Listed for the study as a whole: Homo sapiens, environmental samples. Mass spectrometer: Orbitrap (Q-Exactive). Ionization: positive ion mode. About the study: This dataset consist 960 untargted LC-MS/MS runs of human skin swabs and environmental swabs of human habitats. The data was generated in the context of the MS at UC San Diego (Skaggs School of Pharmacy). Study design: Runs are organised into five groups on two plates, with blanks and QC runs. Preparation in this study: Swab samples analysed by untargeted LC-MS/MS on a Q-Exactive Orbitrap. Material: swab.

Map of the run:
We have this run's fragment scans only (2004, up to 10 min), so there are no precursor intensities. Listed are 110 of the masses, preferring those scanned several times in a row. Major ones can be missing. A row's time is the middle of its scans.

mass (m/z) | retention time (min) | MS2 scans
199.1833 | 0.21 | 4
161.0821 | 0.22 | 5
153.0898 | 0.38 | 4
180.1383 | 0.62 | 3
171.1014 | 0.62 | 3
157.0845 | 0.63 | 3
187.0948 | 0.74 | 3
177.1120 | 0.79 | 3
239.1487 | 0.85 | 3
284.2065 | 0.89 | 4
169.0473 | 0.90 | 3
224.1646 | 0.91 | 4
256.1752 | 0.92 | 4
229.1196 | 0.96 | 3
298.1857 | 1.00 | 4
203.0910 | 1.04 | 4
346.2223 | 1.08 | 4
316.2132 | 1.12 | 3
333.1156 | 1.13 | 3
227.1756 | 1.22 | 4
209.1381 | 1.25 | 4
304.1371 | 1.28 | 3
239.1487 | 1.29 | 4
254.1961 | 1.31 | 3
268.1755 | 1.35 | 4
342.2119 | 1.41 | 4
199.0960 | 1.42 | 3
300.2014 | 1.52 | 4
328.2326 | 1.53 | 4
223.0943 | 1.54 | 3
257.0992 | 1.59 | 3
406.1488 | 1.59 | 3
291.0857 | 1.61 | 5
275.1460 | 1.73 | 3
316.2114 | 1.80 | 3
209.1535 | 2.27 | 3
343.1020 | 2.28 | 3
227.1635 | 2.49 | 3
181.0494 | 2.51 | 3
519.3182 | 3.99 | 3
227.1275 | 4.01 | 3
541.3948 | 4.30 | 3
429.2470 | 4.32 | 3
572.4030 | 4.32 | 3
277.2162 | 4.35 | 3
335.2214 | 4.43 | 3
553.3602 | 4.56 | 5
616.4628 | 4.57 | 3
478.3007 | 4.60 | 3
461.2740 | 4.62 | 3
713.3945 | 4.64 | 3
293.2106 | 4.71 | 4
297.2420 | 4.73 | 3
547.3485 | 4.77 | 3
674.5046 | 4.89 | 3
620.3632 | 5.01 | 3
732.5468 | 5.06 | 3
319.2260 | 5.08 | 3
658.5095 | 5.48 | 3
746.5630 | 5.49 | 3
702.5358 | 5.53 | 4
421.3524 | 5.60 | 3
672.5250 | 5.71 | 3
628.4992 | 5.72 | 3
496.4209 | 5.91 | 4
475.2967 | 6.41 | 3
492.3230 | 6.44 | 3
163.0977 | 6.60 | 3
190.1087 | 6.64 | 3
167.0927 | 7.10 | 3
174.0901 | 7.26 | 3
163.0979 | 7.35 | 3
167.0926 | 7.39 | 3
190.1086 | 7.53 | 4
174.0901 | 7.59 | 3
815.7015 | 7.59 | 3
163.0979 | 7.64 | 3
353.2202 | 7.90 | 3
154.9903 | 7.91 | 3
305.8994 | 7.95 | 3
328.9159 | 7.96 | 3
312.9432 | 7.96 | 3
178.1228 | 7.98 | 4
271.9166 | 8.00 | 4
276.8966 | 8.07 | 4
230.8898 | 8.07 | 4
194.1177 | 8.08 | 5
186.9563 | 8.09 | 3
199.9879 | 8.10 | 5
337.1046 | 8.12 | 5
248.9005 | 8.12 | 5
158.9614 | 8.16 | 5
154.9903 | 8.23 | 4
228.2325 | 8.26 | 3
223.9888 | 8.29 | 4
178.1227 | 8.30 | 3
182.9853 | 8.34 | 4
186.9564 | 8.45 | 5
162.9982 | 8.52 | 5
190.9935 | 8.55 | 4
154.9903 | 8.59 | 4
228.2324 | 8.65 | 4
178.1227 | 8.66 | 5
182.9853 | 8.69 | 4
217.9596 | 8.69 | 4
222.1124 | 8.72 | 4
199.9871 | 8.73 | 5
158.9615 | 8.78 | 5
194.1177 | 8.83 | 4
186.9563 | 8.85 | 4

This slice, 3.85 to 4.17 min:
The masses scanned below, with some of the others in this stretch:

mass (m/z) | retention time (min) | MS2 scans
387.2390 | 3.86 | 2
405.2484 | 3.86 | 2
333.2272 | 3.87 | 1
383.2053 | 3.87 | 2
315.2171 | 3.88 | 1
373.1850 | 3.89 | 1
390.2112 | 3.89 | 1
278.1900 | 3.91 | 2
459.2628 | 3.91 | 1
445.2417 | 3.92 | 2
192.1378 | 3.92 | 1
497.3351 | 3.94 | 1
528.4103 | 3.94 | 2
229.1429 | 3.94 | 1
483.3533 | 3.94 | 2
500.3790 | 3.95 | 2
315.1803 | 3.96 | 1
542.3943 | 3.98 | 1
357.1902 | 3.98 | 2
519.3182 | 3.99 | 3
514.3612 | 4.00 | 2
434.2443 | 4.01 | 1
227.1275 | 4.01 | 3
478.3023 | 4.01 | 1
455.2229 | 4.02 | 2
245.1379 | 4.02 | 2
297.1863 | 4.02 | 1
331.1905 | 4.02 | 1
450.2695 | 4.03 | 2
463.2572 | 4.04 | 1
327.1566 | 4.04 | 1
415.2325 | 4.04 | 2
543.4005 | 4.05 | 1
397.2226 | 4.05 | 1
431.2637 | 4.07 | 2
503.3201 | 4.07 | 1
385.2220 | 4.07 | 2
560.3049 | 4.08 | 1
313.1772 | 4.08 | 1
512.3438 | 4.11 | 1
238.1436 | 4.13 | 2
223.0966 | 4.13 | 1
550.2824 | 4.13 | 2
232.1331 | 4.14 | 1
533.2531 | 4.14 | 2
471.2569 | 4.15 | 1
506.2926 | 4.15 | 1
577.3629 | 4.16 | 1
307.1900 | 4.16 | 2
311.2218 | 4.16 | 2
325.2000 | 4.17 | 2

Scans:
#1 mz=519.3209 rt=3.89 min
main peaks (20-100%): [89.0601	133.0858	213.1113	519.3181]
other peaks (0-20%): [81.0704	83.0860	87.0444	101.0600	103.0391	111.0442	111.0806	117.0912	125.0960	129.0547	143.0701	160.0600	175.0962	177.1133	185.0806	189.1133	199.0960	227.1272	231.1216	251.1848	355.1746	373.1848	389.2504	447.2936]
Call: Fragments with one fitting formula: 111.0806 C7H11O+, 111.0442 C6H7O2+, 103.0391 C4H7O3+, 101.0600 C5H9O2+, 89.0601 C4H9O2+, 87.0444 C4H7O2+, 83.0860 C6H11+, 81.0704 C6H9+. Often a marker: 89.0601 (polyethylene glycol unit); isomers are possible. Formula: undetermined. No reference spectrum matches.

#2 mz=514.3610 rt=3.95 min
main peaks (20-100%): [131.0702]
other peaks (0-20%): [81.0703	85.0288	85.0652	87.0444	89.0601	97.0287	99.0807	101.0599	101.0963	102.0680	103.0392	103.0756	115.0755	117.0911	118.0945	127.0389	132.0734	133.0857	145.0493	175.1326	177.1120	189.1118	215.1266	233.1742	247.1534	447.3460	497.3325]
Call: Ion C24H52NO10+, likely [M+NH4]+ of C24H48O10; structure open.
Peaks: m/z 189.1118 C9H17O4+; m/z 175.1326 C9H19O3+; m/z 145.0493 C6H9O4+; m/z 131.0702 C6H11O3+; m/z 117.0911 C6H13O2+; m/z 103.0756 C5H11O2+; m/z 89.0601 C4H9O2+; m/z 87.0444 C4H7O2+; m/z 85.0288 C4H5O2+

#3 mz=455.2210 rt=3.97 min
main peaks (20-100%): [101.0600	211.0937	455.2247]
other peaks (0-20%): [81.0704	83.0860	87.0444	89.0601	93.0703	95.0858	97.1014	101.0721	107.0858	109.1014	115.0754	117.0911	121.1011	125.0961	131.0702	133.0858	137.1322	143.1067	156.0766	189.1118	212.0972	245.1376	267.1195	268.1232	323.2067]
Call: Fragments with one fitting formula: 156.0766 C6H10N3O2+, 137.1322 C10H17+, 121.1011 C9H13+, 109.1014 C8H13+, 107.0858 C8H11+, 101.0600 C5H9O2+, 97.1014 C7H13+, 95.0858 C7H11+, 93.0703 C7H9+, 89.0601 C4H9O2+, 87.0444 C4H7O2+, 83.0860 C6H11+, 81.0704 C6H9+. Often a marker: 89.0601 (polyethylene glycol unit); isomers are possible. Formula: undetermined. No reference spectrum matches.

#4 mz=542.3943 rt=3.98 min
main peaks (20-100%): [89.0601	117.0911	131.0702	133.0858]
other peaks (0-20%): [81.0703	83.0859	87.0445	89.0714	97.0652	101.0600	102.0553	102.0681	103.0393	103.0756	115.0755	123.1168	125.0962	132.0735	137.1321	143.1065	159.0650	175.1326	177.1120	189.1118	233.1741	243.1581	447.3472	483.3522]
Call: Fragments with one fitting formula: 123.1168 C9H15+, 103.0756 C5H11O2+, 103.0393 C4H7O3+, 102.0553 C4H8NO2+, 101.0600 C5H9O2+, 89.0714 C3H9N2O+, 89.0601 C4H9O2+, 87.0445 C4H7O2+, 83.0859 C6H11+. Often a marker: 89.0601 (polyethylene glycol unit); isomers are possible. Formula: undetermined. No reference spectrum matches.

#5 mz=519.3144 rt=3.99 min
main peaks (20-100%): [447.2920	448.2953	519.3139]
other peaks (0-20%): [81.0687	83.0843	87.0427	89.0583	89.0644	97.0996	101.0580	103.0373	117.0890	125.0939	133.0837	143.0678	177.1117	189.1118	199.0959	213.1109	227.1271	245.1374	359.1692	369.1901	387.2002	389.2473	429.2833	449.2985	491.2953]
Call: Appears at about the same time as scan 2, and the two masses fit one molecule, C24H48O10, as [M+NH4]+ there and [M+Na]+ here. So this ion is probably C24H48NaO10+.
Peaks: m/z 519.3139 precursor; m/z 447.2920 C21H44NaO8+ (C3H4O2 lost); m/z 387.2002 C17H32NaO8+ (C7H16O2 lost); m/z 227.1271 C12H19O4+
Candidates for C24H48O10 [M+Na]+, with the chance of each: 0.22 CC(O)COC(C)COC(C)COC(C)COC(C)COC(C)COC(C)COCCC(=O)O; 0.04 CC(O)COC(C)COC(C)COC(C)COC(C)COC(C)COC(C)COC(C)C(=O)O (in silico); 0.03 CCCCCCCOCCOCCOCCOCCOCCOCCOCCOCCC(=O)O; 0.03 CC(CO)OCC(C)OCC(C)OCC(C)OCC(C)OCC(C)OCC(C)OCCC(=O)O (in silico); 0.68 none of these

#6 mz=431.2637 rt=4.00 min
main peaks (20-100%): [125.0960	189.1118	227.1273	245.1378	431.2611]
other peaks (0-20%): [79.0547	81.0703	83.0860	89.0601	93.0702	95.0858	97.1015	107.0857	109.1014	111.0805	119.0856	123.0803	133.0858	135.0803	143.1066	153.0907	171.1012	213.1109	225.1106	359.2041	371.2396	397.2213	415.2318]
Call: Tentative formulas, best first: C22H39O8+ 0.81. If right, neutral C22H38O8, [M+H]+. Under C22H39O8+: assigned product ions: 415.2318 C21H35O8+, 397.2213 C21H33O7+, 245.1378 C12H21O5+, 227.1273 C12H19O4+, 189.1118 C9H17O4+, 171.1012 C9H15O3+, 153.0907 C9H13O2+, 143.1066 C8H15O2+, 135.0803 C9H11O+, 125.0960 C8H13O+, 109.1014 C8H13+, 107.0857 C8H11+, 97.1015 C7H13+, 95.0858 C7H11+, 93.0702 C7H9+, 89.0601 C4H9O2+, 83.0860 C6H11+, 81.0703 C6H9+, 79.0547 C6H7+. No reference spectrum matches.

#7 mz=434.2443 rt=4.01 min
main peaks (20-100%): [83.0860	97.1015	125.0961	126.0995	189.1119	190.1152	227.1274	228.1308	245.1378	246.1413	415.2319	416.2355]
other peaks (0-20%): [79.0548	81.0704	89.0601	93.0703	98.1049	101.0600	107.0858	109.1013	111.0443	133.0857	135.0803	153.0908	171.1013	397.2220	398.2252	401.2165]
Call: Ion formula probably C21H37O9+.

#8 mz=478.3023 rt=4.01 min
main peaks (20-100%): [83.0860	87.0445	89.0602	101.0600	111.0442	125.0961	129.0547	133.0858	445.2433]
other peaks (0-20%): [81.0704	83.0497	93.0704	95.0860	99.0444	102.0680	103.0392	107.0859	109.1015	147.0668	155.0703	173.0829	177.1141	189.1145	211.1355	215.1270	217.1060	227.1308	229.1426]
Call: Ion C23H44NO9+, likely [M+NH4]+ of C23H40O9; structure open. This scan alone may not settle the call.
Peaks: m/z 229.1426 C12H21O4+; m/z 227.1308 C15H17NO+•; m/z 215.1270 C11H19O4+; m/z 211.1355 C15H17N+•; m/z 189.1145 C12H15NO+•; m/z 173.0829 C11H11NO+•; m/z 155.0703 C8H11O3+; m/z 129.0547 C6H9O3+; m/z 125.0961 C8H13O+; m/z 111.0442 C6H7O2+; m/z 109.1015 C8H13+; m/z 107.0859 C8H11+; m/z 103.0392 C4H7O3+; m/z 101.0600 C5H9O2+; m/z 99.0444 C5H7O2+; m/z 95.0860 C7H11+; m/z 93.0704 C7H9+; m/z 89.0602 C4H9O2+; m/z 87.0445 C4H7O2+; m/z 83.0860 C6H11+; m/z 83.0497 C5H7O+; m/z 81.0704 C6H9+

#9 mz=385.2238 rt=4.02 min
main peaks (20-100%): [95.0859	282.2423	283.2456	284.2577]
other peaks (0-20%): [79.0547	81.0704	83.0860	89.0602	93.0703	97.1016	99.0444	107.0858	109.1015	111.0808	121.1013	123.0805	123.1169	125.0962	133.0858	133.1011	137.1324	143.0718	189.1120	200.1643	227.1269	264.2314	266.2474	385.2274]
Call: Ion formula probably C20H33O7+. Another ion of the same compound would help confirm this. Much of the strong signal is not assigned to this ion.

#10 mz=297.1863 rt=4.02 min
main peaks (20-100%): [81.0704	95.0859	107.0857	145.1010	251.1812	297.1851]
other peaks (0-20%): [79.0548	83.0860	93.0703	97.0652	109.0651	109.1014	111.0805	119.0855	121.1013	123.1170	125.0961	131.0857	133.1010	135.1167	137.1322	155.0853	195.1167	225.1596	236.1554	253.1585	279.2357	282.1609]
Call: Composition C20H25O2+; not identified further.
Peaks: m/z 297.1851 precursor; m/z 282.1609 C19H22O2+•; m/z 253.1585 C18H21O+ (C2H4O lost); m/z 251.1812 C19H23+ (CH2O2 lost); m/z 236.1554 C18H20+•; m/z 195.1167 C15H15+ (C5H10O2 lost); m/z 155.0853 C12H11+ (C8H14O2 lost); m/z 145.1010 C11H13+ (C9H12O2 lost); m/z 137.1322 C10H17+ (C10H8O2 lost); m/z 135.1167 C10H15+ (C10H10O2 lost); m/z 131.0857 C10H11+ (C10H14O2 lost); m/z 125.0961 C8H13O+ (C12H12O lost); m/z 123.1170 C9H15+ (C11H10O2 lost); m/z 121.1013 C9H13+ (C11H12O2 lost); m/z 119.0855 C9H11+ (C11H14O2 lost); m/z 111.0805 C7H11O+ (C13H14O lost); m/z 109.1014 C8H13+ (C12H12O2 lost); m/z 109.0651 C7H9O+ (C13H16O lost); m/z 107.0857 C8H11+ (C12H14O2 lost); m/z 97.0652 C6H9O+; m/z 95.0859 C7H11+; m/z 93.0703 C7H9+; m/z 83.0860 C6H11+; m/z 81.0704 C6H9+; m/z 79.0548 C6H7+

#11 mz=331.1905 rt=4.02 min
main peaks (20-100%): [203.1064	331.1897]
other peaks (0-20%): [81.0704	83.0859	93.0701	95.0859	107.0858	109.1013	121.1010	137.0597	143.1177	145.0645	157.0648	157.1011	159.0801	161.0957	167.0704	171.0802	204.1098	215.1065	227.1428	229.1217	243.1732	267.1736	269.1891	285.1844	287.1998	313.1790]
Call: [M+H]+ of C20H26O4; best candidate, uncertain: 15-Hydroxy-7-oxodehydroabietic acid, CC(C)(O)c1ccc2c(c1)C(=O)CC1C(C)(C(=O)O)CCCC21C. Class: Prenol lipids.
Peaks: m/z 331.1897 precursor; m/z 313.1790 C20H25O3+ (H2O lost); m/z 285.1844 C19H25O2+ (CH2O2 lost); m/z 267.1736 C19H23O+ (CH2O2 + H2O lost); m/z 227.1428 C16H19O+ (C4H8O3 lost); m/z 215.1065 C14H15O2+ (C6H12O2 lost); m/z 203.1064 C13H15O2+ (C7H12O2 lost); m/z 171.0802 C12H11O+ (C8H16O3 lost); m/z 167.0704 C9H11O3+ (C11H16O lost); m/z 145.0645 C10H9O+ (C10H18O3 lost); m/z 137.0597 C8H9O2+ (C12H18O2 lost); m/z 95.0859 C7H11+; m/z 81.0704 C6H9+
Candidates for C20H26O4 [M+H]+, with the chance of each: 0.60 15-Hydroxy-7-oxodehydroabietic acid, CC(C)(O)c1ccc2c(c1)C(=O)CC1C(C)(C(=O)O)CCCC21C; 0.40 none of these

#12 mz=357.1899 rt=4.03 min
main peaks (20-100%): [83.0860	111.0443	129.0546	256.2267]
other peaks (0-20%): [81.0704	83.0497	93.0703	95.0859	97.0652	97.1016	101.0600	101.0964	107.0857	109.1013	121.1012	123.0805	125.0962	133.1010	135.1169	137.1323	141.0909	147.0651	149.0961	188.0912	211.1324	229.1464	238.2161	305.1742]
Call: Composition C18H29O7+; not identified further. This scan alone may not settle the call.
Peaks: m/z 211.1324 C12H19O3+ (C6H10O4 lost); m/z 147.0651 C6H11O4+; m/z 129.0546 C6H9O3+; m/z 125.0962 C8H13O+; m/z 111.0443 C6H7O2+; m/z 109.1013 C8H13+; m/z 107.0857 C8H11+; m/z 101.0600 C5H9O2+; m/z 95.0859 C7H11+; m/z 93.0703 C7H9+; m/z 83.0860 C6H11+; m/z 83.0497 C5H7O+; m/z 81.0704 C6H9+

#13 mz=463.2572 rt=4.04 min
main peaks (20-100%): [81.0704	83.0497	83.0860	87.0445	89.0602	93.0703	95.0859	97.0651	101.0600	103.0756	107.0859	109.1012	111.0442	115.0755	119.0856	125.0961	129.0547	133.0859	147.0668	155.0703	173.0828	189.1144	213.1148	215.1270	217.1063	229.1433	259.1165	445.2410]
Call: Fragments with one fitting formula: 119.0856 C9H11+, 111.0442 C6H7O2+, 109.1012 C8H13+, 107.0859 C8H11+, 103.0756 C5H11O2+, 101.0600 C5H9O2+, 97.0651 C6H9O+, 95.0859 C7H11+, 93.0703 C7H9+, 89.0602 C4H9O2+, 87.0445 C4H7O2+, 83.0860 C6H11+, 83.0497 C5H7O+, 81.0704 C6H9+. Often a marker: 89.0602 (polyethylene glycol unit); isomers are possible. Formula: undetermined. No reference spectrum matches.

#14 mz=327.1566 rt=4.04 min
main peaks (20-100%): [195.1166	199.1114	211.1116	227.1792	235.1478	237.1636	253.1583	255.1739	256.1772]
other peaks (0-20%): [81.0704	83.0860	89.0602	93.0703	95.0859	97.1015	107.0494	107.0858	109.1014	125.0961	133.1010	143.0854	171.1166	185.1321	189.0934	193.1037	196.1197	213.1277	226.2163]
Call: Fragments with one fitting formula: 171.1166 C13H15+, 143.0854 C11H11+, 109.1014 C8H13+, 107.0858 C8H11+, 107.0494 C7H7O+, 97.1015 C7H13+, 95.0859 C7H11+, 93.0703 C7H9+, 89.0602 C4H9O2+, 83.0860 C6H11+, 81.0704 C6H9+. Formula: undetermined. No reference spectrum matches.

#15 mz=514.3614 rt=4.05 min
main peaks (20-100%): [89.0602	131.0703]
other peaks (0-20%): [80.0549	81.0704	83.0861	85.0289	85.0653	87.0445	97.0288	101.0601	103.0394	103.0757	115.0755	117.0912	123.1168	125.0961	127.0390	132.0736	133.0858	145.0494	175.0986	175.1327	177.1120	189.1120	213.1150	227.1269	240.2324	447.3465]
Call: Ion C24H52NO10+, likely [M+NH4]+ of C24H48O10; structure open. This scan alone may not settle the call.
Peaks: m/z 189.1120 C9H17O4+; m/z 175.1327 C9H19O3+; m/z 145.0494 C6H9O4+; m/z 131.0703 C6H11O3+; m/z 127.0390 C6H7O3+; m/z 117.0912 C6H13O2+; m/z 115.0755 C6H11O2+; m/z 103.0757 C5H11O2+; m/z 101.0601 C5H9O2+; m/z 89.0602 C4H9O2+; m/z 87.0445 C4H7O2+; m/z 85.0289 C4H5O2+

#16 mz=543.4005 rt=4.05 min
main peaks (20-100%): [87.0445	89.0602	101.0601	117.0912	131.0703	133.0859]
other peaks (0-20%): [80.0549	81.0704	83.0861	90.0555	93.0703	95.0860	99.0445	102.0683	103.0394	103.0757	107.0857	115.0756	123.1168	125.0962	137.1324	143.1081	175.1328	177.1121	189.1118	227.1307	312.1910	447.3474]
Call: Fragments with one fitting formula: 137.1324 C10H17+, 123.1168 C9H15+, 117.0912 C6H13O2+, 115.0756 C6H11O2+, 107.0857 C8H11+, 103.0757 C5H11O2+, 103.0394 C4H7O3+, 101.0601 C5H9O2+, 99.0445 C5H7O2+, 95.0860 C7H11+, 93.0703 C7H9+, 90.0555 C3H8NO2+, 89.0602 C4H9O2+, 87.0445 C4H7O2+, 83.0861 C6H11+, 81.0704 C6H9+. Often a marker: 89.0602 (polyethylene glycol unit); isomers are possible. Tentative formulas, best first: C29H55N2O7+ 0.32. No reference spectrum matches.

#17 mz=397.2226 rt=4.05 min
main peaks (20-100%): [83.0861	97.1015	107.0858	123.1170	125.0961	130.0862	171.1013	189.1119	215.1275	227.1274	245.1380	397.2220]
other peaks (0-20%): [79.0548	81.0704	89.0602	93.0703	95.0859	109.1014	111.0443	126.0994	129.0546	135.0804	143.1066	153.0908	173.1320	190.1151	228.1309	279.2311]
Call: Ion formula probably C21H33O7+. Another ion of the same compound would help confirm this.
Peaks: m/z 397.2220 precursor; m/z 279.2311 C18H31O2+ (C3H2O5 lost); m/z 245.1380 C12H21O5+ (C9H12O2 lost); m/z 227.1274 C12H19O4+ (C9H14O3 lost); m/z 215.1275 C11H19O4+ (C10H14O3 lost); m/z 189.1119 C9H17O4+; m/z 173.1320 C13H17+; m/z 171.1013 C9H15O3+; m/z 153.0908 C9H13O2+; m/z 143.1066 C8H15O2+; m/z 135.0804 C9H11O+; m/z 129.0546 C6H9O3+; m/z 125.0961 C8H13O+; m/z 123.1170 C9H15+; m/z 111.0443 C6H7O2+; m/z 109.1014 C8H13+; m/z 107.0858 C8H11+; m/z 97.1015 C7H13+; m/z 95.0859 C7H11+; m/z 93.0703 C7H9+; m/z 89.0602 C4H9O2+; m/z 83.0861 C6H11+; m/z 81.0704 C6H9+; m/z 79.0548 C6H7+

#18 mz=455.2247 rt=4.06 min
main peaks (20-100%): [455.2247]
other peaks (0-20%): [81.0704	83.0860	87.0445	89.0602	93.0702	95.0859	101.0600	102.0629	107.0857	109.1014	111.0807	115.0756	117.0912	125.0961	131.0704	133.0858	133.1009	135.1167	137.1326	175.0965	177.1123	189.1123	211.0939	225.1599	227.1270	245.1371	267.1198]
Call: Ion formula probably C21H36NaO9+.
Peaks: m/z 455.2247 precursor; m/z 267.1198 C12H20NaO5+ (C9H16O4 lost); m/z 245.1371 C10H22NaO5+; m/z 227.1270 C12H19O4+; m/z 211.0939 C9H16NaO4+; m/z 189.1123 C9H17O4+; m/z 175.0965 C8H15O4+; m/z 137.1326 C10H17+; m/z 135.1167 C10H15+; m/z 131.0704 C6H11O3+; m/z 125.0961 C8H13O+; m/z 117.0912 C6H13O2+; m/z 115.0756 C6H11O2+; m/z 111.0807 C7H11O+; m/z 109.1014 C8H13+; m/z 107.0857 C8H11+; m/z 101.0600 C5H9O2+; m/z 95.0859 C7H11+; m/z 93.0702 C7H9+; m/z 89.0602 C4H9O2+; m/z 87.0445 C4H7O2+; m/z 83.0860 C6H11+; m/z 81.0704 C6H9+

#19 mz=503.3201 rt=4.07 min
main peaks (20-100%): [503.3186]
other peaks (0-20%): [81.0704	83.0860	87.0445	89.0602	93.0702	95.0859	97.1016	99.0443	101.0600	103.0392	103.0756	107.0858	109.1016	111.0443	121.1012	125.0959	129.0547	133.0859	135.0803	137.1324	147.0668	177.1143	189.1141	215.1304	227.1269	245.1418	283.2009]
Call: Ion formula probably C24H48NaO9+. Another ion of the same compound would help confirm this.
Peaks: m/z 503.3186 precursor; m/z 137.1324 C10H17+; m/z 135.0803 C9H11O+; m/z 129.0547 C6H9O3+; m/z 125.0959 C8H13O+; m/z 121.1012 C9H13+; m/z 111.0443 C6H7O2+; m/z 109.1016 C8H13+; m/z 107.0858 C8H11+; m/z 103.0756 C5H11O2+; m/z 103.0392 C4H7O3+; m/z 101.0600 C5H9O2+; m/z 99.0443 C5H7O2+; m/z 97.1016 C7H13+; m/z 95.0859 C7H11+; m/z 93.0702 C7H9+; m/z 89.0602 C4H9O2+; m/z 87.0445 C4H7O2+; m/z 83.0860 C6H11+; m/z 81.0704 C6H9+

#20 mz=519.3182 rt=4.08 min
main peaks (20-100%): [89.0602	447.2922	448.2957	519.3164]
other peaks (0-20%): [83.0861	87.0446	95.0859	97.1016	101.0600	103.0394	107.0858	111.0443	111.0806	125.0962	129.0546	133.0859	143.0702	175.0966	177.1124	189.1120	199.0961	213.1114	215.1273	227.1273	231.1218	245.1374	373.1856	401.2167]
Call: Appears at about the same time as scan 2, and together they fit one molecule, C24H48O10, as [M+NH4]+ there and [M+Na]+ here. Going by this scan only: Fragments with one fitting formula: 111.0806 C7H11O+, 111.0443 C6H7O2+, 107.0858 C8H11+, 103.0394 C4H7O3+, 101.0600 C5H9O2+, 97.1016 C7H13+, 95.0859 C7H11+, 89.0602 C4H9O2+, 87.0446 C4H7O2+, 83.0861 C6H11+. Often a marker: 89.0602 (polyethylene glycol unit); isomers are possible. Formula: undetermined. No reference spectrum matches.

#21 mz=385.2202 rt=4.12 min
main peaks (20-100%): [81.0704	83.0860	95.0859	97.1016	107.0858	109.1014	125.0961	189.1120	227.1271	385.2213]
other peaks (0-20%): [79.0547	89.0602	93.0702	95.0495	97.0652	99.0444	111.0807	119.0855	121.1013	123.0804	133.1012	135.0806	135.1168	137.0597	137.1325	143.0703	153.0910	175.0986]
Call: Fragments with one fitting formula: 137.1325 C10H17+, 135.1168 C10H15+, 121.1013 C9H13+, 119.0855 C9H11+, 111.0807 C7H11O+, 109.1014 C8H13+, 107.0858 C8H11+, 99.0444 C5H7O2+, 97.1016 C7H13+, 97.0652 C6H9O+, 95.0859 C7H11+, 95.0495 C6H7O+, 93.0702 C7H9+, 89.0602 C4H9O2+, 83.0860 C6H11+, 81.0704 C6H9+, 79.0547 C6H7+. Tentative formulas, best first: C20H33O7+ 0.27. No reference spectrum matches.

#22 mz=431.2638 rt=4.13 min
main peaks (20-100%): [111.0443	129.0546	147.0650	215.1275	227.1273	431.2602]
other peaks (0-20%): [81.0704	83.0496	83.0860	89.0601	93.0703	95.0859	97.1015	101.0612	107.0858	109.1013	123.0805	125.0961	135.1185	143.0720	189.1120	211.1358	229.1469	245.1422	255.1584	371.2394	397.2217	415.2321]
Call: Tentative formulas, best first: C22H39O8+ 0.71. If right, neutral C22H38O8, [M+H]+. Under C22H39O8+: peaks explained: 415.2321 C21H35O8+, 397.2217 C21H33O7+, 255.1584 C14H23O4+, 227.1273 C12H19O4+, 215.1275 C11H19O4+, 189.1120 C9H17O4+, 147.0650 C6H11O4+, 129.0546 C6H9O3+, 125.0961 C8H13O+, 123.0805 C8H11O+, 111.0443 C6H7O2+, 109.1013 C8H13+, 107.0858 C8H11+, 97.1015 C7H13+, 95.0859 C7H11+, 93.0703 C7H9+, 89.0601 C4H9O2+, 83.0860 C6H11+, 83.0496 C5H7O+, 81.0704 C6H9+. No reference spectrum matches.

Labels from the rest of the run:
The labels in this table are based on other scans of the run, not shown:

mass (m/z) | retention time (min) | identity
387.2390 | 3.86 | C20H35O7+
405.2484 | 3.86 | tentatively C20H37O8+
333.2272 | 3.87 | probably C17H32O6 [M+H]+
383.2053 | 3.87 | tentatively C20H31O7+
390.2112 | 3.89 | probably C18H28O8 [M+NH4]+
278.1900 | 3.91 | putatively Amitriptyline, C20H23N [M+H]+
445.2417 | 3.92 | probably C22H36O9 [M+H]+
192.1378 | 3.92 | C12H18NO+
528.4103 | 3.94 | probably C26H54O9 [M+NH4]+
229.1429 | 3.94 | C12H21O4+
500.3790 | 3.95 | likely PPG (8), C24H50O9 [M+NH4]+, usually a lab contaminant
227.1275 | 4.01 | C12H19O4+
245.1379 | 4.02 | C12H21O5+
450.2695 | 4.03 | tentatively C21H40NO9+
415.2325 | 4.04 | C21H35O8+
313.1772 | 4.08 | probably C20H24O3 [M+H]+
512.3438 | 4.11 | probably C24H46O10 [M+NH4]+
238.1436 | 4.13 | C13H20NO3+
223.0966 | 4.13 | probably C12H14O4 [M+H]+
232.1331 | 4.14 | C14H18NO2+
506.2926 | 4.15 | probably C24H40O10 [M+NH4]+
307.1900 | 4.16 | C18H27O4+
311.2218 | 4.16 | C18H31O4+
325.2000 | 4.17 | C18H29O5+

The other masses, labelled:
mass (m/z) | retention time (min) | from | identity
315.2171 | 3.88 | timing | probably [M+H-H2O]+ of the molecule that gives 333.2272 (C17H32O6)
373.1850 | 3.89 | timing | probably [M+H]+ of the molecule that gives 390.2112 (C18H28O8)
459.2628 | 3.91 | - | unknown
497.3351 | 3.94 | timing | probably [M+H]+ of the molecule that gives 514.3612 (C24H48O10)
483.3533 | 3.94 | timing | probably [M+H]+ of the molecule that gives 500.3790 (likely PPG (8)), usually a lab contaminant
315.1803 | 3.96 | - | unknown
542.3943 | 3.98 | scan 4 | unknown
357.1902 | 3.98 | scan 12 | probably C18H29O7+
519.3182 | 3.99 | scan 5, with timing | probably [M+Na]+ of the molecule that gives 514.3612 (C24H48O10)
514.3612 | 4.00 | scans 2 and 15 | probably C24H48O10 [M+NH4]+
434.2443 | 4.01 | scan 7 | perhaps an isotope peak of C21H37O9+
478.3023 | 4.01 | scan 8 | probably C23H40O9 [M+NH4]+
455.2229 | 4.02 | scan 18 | tentatively C21H36NaO9+
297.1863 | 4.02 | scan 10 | C20H25O2+
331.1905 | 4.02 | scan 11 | tentatively 15-Hydroxy-7-oxodehydroabietic acid, C20H26O4 [M+H]+
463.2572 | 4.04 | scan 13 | unknown
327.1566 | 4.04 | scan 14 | unknown
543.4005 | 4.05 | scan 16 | unknown
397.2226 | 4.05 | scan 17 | tentatively C21H33O7+
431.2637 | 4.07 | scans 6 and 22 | unknown
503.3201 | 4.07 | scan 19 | tentatively C24H48NaO9+
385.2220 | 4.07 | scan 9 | tentatively C20H33O7+ (the spectrum may be mixed)
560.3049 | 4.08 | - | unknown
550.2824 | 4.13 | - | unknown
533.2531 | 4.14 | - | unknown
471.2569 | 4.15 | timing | probably [M+H-H2O]+ of the molecule that gives 506.2926 (C24H40O10)
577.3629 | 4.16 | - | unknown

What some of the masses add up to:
- At 3.87 min, 2 masses probably come from one molecule, C17H32O6: 333.2272 [M+H]+ and 315.2171 [M+H-H2O]+.
- At 3.89 min, 2 masses probably come from one molecule, C18H28O8: 390.2112 [M+NH4]+ and 373.1850 [M+H]+.
- At 3.95 min, 2 masses probably come from one molecule, likely PPG (8) (C24H50O9), usually a lab contaminant: 500.3790 [M+NH4]+ and 483.3533 [M+H]+.
- At 4.00 min, 3 masses probably come from one molecule, C24H48O10: 514.3612 [M+NH4]+, 497.3351 [M+H]+ and 519.3182 [M+Na]+.
- At 4.15 min, 2 masses probably come from one molecule, C24H40O10: 506.2926 [M+NH4]+ and 471.2569 [M+H-H2O]+.